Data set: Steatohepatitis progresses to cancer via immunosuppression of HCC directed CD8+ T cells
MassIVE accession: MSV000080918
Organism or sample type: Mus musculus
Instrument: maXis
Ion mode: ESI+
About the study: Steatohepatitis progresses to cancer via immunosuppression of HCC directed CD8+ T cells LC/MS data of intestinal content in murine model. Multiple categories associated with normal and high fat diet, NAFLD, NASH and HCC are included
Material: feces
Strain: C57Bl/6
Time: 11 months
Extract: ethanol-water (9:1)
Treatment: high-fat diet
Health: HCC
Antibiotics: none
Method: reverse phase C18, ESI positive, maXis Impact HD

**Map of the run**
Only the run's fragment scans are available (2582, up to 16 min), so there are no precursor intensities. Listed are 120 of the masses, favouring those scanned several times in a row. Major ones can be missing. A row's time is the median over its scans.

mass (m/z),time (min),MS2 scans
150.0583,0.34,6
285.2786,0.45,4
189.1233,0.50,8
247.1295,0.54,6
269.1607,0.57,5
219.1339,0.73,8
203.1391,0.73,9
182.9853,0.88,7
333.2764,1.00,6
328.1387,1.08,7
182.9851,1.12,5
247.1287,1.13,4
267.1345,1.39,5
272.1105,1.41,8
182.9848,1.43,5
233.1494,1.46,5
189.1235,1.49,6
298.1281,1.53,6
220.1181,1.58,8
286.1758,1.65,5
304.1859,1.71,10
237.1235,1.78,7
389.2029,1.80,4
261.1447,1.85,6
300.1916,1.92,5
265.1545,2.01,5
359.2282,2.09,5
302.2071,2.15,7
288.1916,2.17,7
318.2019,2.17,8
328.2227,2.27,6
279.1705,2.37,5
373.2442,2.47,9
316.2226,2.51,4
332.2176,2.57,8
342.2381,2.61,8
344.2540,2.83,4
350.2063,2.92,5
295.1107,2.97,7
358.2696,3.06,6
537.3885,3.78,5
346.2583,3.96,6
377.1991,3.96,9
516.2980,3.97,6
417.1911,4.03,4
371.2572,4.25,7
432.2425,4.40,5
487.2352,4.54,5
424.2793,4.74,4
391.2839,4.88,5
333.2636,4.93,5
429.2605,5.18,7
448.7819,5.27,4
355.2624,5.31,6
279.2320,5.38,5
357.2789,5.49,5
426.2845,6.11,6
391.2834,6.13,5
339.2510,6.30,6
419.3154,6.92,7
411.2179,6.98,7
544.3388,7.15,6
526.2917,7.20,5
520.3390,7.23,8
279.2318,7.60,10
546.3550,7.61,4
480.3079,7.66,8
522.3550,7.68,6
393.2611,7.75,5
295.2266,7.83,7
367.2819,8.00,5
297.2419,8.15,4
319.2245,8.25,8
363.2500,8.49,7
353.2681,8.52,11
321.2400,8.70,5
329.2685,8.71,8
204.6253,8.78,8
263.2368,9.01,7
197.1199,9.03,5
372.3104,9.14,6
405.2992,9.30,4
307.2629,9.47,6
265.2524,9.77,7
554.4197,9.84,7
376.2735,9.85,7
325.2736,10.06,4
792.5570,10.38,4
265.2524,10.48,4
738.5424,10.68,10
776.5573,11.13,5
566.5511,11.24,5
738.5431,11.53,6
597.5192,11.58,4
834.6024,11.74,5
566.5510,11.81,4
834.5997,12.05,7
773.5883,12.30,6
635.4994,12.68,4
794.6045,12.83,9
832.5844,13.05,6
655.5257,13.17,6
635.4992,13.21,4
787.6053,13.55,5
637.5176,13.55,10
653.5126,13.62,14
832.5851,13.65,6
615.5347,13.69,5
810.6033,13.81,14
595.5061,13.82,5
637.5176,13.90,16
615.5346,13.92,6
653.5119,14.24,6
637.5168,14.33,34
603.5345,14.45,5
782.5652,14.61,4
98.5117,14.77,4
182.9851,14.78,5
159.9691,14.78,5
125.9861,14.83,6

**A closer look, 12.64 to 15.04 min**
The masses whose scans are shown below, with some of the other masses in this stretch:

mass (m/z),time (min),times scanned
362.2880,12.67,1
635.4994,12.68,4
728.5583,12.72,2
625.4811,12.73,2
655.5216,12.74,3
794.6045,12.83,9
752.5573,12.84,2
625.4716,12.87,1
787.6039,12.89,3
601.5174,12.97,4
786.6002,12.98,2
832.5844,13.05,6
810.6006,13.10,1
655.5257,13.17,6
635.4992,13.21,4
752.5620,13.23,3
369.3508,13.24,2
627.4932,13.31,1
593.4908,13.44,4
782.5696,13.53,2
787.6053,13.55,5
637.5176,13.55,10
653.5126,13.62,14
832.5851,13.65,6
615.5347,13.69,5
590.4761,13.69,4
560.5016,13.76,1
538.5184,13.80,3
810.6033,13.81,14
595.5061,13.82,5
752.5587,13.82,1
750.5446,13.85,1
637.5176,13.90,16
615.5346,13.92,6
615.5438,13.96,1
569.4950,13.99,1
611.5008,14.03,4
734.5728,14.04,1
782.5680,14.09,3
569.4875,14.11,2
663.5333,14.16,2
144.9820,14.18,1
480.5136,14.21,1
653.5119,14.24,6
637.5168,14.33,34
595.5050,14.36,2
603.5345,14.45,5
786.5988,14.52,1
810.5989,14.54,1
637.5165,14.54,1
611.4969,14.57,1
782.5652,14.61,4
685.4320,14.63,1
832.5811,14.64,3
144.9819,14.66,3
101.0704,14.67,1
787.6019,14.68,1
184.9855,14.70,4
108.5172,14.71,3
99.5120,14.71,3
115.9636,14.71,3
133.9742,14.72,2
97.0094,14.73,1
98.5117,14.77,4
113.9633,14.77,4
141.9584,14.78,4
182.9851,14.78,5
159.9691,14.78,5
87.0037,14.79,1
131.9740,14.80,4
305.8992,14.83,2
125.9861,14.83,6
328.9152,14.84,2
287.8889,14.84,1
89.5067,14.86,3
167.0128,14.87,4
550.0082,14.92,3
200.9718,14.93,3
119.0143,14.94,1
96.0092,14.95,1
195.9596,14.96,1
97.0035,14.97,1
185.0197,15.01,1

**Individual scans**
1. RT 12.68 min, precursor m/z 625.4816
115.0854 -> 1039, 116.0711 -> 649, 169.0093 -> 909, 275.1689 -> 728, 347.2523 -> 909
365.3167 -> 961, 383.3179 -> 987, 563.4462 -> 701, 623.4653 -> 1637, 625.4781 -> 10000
Tentative composition C38H66NaO5+. Another ion of the same compound would help confirm this.

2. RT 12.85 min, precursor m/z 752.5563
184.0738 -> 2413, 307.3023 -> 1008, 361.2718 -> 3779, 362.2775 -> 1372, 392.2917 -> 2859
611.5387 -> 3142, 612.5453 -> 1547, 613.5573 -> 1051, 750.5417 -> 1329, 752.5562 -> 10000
Composition C43H79NO7P+; not identified further. (p = 0.96). Likely class: Glycerophospholipids. This scan alone may not settle the call.
Fragment ions: 752.5562: precursor; 613.5573: C41H73O3+; 612.5453: C37H75NO3P+; 611.5387: C41H71O3+; 392.2917: C20H43NO4P+; 184.0738: C5H15NO4P+

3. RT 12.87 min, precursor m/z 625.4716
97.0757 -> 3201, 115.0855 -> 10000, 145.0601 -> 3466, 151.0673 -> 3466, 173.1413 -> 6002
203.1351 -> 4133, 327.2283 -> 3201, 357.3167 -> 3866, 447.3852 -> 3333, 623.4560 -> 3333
By mass alone: 145.0601 C5H9N2O3+, 97.0757 C5H9N2+.

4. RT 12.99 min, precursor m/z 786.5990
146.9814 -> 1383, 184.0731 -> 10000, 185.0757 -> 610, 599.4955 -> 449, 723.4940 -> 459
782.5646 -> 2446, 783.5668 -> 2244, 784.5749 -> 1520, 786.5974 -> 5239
Composition C44H85NO8P+; not identified further. (p = 0.96). Likely class: Glycerophospholipids. This scan alone may not settle the call.
Fragment ions: 786.5974: precursor; 184.0731: C5H15NO4P+

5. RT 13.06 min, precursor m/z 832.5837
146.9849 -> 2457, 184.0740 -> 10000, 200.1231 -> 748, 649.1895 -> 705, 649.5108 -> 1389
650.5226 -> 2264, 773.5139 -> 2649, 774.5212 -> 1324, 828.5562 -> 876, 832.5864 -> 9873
Tentative composition C46H84NNaO8P+. (p = 0.61). Likely class: Glycerophospholipids.
Fragment ions: 832.5864: precursor; 650.5226: C37H74NNaO4P+; 146.9849: C4H4O4P+

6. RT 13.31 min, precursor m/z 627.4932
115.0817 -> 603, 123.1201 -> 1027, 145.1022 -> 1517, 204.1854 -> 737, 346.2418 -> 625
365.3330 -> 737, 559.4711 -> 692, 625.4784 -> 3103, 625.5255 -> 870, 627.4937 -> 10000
Tentative composition C38H68NaO5+. Another ion of the same compound would help confirm this.

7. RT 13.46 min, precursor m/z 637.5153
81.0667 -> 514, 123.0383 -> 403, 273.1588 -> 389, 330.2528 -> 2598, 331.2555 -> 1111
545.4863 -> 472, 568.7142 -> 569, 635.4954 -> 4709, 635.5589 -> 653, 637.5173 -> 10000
Tentative composition C40H70NaO4+. Another ion of the same compound would help confirm this.

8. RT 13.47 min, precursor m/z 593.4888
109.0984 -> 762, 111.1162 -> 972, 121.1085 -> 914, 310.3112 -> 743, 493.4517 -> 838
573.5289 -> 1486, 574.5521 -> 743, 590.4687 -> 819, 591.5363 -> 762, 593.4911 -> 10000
Tentative composition C38H66NaO3+. Another ion of the same compound would help confirm this.

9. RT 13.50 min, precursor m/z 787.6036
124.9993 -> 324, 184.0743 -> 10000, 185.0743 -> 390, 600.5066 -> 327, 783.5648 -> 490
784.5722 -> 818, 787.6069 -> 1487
Composition C44H85NO8P+; not identified further. The selected precursor is its M+1 isotope peak.

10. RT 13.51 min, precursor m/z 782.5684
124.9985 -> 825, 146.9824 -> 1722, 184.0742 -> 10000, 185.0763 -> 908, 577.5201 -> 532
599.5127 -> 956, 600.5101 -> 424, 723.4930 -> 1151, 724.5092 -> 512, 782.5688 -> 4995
Composition C42H82NNaO8P+; not identified further. (p = 0.96). Likely class: Glycerophospholipids. This scan alone may not settle the call.
Fragment ions: 782.5688: precursor; 723.4930: C39H73NaO8P+ loss of C3H9N; 599.5127: C34H73NaO4P+; 577.5201: C37H69O4+; 184.0742: C5H15NO4P+; 146.9824: C2H5NaO4P+

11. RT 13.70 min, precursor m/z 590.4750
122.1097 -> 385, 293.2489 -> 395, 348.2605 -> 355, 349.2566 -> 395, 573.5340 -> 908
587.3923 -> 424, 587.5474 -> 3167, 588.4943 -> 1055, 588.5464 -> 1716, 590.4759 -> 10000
Tentative composition C34H65NNaO5+. This scan alone may not settle the call.

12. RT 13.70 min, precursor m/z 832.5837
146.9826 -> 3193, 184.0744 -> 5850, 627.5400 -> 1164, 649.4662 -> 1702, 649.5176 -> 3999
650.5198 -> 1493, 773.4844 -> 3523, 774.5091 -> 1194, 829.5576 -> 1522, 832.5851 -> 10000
Tentative composition C46H84NNaO8P+. Another ion of the same compound would help confirm this.

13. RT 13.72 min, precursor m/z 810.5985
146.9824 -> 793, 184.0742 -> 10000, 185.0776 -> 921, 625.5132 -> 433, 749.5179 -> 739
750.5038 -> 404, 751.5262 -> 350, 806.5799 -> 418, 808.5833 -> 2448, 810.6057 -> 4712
Composition C46H85NO8P+; not identified further. This scan alone may not settle the call.

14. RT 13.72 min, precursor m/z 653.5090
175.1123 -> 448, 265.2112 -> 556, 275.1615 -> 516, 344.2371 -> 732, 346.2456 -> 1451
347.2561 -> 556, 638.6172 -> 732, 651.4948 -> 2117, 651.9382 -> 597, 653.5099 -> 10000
Not annotated.

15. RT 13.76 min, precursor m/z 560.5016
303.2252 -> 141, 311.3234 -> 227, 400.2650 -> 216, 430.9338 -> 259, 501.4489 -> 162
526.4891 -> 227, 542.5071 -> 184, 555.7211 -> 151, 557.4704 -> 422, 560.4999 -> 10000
Tentative composition C36H66NO3+. This scan alone may not settle the call.

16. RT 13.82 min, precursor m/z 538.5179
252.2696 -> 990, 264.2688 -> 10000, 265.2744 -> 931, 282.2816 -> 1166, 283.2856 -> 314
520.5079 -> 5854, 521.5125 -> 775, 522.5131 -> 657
Lipid Cer 18:1;O2/16:0 (C34H67NO3, [M+H]+), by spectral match. Double-bond positions are not determined. Belongs to ceramide.
Fragment ions: 520.5079: C34H66NO2+ loss of H2O; 264.2688: C18H34N+

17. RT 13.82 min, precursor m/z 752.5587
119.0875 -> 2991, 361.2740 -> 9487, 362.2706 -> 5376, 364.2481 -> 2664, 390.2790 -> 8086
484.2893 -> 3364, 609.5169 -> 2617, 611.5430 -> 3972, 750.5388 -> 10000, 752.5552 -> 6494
Tentative composition C43H79NO7P+.

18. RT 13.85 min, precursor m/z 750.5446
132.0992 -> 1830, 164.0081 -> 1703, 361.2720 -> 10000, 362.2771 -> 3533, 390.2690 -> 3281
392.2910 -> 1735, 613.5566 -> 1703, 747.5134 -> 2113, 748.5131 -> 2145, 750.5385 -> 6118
Composition C43H77NO7P+; not identified further. This scan alone may not settle the call. (p = 0.94).
Fragment ions: 750.5385: precursor; 613.5566: C41H73O3+; 392.2910: C20H43NO4P+; 361.2720: C23H37O3+

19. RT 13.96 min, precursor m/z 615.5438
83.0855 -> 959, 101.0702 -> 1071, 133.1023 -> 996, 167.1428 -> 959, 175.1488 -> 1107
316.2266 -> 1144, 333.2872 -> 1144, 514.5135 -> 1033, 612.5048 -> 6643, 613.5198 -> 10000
By mass alone: 167.1428 C11H19O+, 83.0855 C6H11+.

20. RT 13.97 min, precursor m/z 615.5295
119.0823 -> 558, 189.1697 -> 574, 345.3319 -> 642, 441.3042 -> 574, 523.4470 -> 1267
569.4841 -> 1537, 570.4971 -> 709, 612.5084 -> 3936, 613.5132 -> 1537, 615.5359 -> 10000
No confident match or formula.

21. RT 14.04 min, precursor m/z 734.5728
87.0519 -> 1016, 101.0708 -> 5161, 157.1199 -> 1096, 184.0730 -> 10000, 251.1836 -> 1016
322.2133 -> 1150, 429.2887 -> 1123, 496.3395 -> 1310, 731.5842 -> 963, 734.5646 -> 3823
By mass alone: 101.0708 C4H9N2O+.

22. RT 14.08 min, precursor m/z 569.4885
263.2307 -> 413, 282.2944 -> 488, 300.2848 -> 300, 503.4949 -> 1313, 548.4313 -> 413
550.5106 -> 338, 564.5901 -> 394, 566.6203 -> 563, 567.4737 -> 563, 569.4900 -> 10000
Tentative composition C36H66NaO3+. Another ion of the same compound would help confirm this.

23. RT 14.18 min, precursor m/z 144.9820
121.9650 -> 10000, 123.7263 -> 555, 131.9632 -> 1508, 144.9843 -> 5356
Reads as inorganic or metal-containing ion. This scan alone may not settle the call. (p = 0.72)

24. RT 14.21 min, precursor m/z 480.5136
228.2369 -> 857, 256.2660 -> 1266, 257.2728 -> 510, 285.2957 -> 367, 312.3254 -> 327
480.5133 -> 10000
Ion C32H66NO+, likely [M+H]+ of C32H65NO; structure open.

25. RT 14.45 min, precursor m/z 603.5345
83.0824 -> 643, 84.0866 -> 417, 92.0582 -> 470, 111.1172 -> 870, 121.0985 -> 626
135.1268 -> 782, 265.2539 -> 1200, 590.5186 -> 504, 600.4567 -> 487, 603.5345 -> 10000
Tentative composition C39H71O4+.

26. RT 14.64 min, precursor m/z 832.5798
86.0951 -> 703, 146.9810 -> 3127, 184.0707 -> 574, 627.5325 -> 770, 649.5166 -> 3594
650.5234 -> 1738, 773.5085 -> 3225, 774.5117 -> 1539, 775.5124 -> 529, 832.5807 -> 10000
Tentative composition C46H84NNaO8P+. (p = 0.61). Likely class: Glycerophospholipids.
Fragment ions: 832.5807: precursor; 773.5085: C43H75NaO8P+ loss of C3H9N; 650.5234: C37H74NNaO4P+; 146.9810: C2H5NaO4P+

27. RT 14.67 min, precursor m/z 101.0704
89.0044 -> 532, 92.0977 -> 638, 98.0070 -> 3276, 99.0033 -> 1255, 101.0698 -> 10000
Composition C4H9N2O+; not identified further. This scan alone may not settle the call.

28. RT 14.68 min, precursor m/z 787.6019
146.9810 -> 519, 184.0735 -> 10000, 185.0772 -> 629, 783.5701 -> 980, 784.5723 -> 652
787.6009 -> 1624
Composition C44H85NO8P+; not identified further. (p = 0.96) Likely class: Glycerophospholipids. The selected precursor is its M+1 isotope peak.

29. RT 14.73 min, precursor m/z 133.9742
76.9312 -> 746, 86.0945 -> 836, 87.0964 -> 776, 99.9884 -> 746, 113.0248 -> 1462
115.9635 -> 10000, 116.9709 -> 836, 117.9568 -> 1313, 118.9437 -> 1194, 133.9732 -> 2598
Reads as inorganic or metal-containing ion. (p = 0.65)

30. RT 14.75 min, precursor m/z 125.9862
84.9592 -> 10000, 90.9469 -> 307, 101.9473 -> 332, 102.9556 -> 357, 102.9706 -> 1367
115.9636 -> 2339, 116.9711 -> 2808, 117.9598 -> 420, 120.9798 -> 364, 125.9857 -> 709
Reads as inorganic or metal-containing ion. (p = 0.80)

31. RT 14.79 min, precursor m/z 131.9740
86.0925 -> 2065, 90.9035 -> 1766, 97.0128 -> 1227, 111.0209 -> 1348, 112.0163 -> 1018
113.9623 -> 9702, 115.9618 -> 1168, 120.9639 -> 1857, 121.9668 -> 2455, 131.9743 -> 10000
Reads as inorganic or metal-containing ion. (p = 0.65)

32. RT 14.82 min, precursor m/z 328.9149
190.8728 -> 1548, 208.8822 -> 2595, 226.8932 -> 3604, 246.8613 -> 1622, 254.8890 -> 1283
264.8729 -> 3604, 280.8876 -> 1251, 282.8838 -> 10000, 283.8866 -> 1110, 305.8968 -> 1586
Reads as inorganic or metal-containing ion. (p = 0.80)

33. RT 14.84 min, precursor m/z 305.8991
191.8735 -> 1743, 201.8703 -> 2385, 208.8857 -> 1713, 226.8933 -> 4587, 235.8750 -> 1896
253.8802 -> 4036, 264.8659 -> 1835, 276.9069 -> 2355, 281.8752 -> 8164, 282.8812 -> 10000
Reads as inorganic or metal-containing ion. (p = 0.65)

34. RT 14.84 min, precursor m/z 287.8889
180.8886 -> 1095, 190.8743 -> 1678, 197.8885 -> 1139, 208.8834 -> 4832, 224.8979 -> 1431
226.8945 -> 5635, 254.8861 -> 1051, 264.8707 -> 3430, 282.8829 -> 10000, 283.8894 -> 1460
Reads as inorganic or metal-containing ion. (p = 0.80)

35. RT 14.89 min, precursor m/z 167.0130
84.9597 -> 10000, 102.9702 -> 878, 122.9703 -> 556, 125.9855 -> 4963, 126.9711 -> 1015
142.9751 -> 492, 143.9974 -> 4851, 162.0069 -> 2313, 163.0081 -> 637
Reads as inorganic or metal-containing ion. (p = 0.80)

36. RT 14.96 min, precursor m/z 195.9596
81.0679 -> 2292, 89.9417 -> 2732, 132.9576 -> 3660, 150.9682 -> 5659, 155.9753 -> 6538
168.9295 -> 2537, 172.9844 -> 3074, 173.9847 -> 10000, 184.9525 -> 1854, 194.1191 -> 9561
Reads as inorganic or metal-containing ion. (p = 0.65)

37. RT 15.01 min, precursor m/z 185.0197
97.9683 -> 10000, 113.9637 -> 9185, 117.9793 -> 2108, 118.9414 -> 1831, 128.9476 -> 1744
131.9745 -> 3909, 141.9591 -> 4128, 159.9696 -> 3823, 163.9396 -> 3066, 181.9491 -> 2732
Reads as inorganic or metal-containing ion. (p = 0.80)

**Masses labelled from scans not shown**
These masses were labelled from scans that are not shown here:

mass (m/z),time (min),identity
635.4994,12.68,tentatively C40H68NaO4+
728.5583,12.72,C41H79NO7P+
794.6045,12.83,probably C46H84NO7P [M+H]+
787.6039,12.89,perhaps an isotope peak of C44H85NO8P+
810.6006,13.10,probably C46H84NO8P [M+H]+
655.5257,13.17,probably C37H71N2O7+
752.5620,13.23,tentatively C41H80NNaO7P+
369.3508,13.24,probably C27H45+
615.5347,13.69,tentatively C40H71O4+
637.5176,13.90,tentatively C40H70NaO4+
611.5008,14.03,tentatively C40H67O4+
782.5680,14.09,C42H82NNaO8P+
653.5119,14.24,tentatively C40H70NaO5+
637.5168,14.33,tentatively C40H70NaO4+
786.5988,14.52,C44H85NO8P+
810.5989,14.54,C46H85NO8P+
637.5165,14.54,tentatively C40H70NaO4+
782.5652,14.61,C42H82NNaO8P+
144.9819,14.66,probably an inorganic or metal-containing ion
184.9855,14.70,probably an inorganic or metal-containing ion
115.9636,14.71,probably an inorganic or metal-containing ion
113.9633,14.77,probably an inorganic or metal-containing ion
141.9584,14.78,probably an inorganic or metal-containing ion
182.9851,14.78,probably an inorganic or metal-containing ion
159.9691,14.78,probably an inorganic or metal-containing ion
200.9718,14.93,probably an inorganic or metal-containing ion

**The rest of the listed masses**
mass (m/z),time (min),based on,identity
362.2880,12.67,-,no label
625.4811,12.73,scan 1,tentatively C38H66NaO5+
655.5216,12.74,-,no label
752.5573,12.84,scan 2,probably C43H79NO7P+
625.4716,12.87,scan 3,no label
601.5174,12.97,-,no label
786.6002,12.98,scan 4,probably C44H85NO8P+
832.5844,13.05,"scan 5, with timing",probably [M+Na]+ of the molecule that gives 810.6006 (C46H84NO8P)
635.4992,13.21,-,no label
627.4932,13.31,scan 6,tentatively C38H68NaO5+
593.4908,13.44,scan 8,tentatively C38H66NaO3+
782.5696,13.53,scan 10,probably C42H82NNaO8P+
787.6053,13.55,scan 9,perhaps an isotope peak of C44H85NO8P+
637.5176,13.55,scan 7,tentatively C40H70NaO4+
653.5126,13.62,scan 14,no label
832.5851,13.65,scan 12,tentatively C46H84NNaO8P+
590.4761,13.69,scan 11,tentatively C34H65NNaO5+
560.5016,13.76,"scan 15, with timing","tentatively C36H66NO3+, though it may just be [M+Na]+ of the molecule that gives 538.5184 (putatively Cer 18:1;O2/16:0)"
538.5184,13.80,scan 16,"putatively Cer 18:1;O2/16:0, C34H67NO3 [M+H]+"
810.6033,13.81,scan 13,probably C46H85NO8P+
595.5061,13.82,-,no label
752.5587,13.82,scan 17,tentatively C43H79NO7P+
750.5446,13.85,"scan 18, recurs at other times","probably C43H77NO7P+ (perhaps background, or a peak's tail)"
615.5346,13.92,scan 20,no label
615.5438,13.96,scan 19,no label
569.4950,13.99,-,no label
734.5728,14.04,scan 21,no label
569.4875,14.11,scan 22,tentatively C36H66NaO3+
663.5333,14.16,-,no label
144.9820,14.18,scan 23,probably an inorganic or metal-containing ion
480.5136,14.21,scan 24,probably C32H65NO [M+H]+
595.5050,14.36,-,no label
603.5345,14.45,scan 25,tentatively C39H71O4+
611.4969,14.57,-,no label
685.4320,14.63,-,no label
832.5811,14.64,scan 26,tentatively C46H84NNaO8P+
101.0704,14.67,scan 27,probably C4H9N2O+
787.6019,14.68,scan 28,perhaps an isotope peak of C44H85NO8P+
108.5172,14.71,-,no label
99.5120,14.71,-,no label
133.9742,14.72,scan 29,probably an inorganic or metal-containing ion
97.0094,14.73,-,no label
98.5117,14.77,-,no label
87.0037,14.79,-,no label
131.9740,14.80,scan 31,probably an inorganic or metal-containing ion
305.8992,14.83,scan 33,probably an inorganic or metal-containing ion
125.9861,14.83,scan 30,probably an inorganic or metal-containing ion
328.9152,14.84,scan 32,probably an inorganic or metal-containing ion
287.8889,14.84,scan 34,probably an inorganic or metal-containing ion
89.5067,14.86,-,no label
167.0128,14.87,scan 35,probably an inorganic or metal-containing ion
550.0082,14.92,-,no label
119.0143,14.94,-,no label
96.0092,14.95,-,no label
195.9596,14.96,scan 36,probably an inorganic or metal-containing ion
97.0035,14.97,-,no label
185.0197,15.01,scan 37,probably an inorganic or metal-containing ion

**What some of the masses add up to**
- At 13.10 min, 2 masses probably come from one molecule, C46H84NO8P: 810.6006 [M+H]+ and 832.5844 [M+Na]+.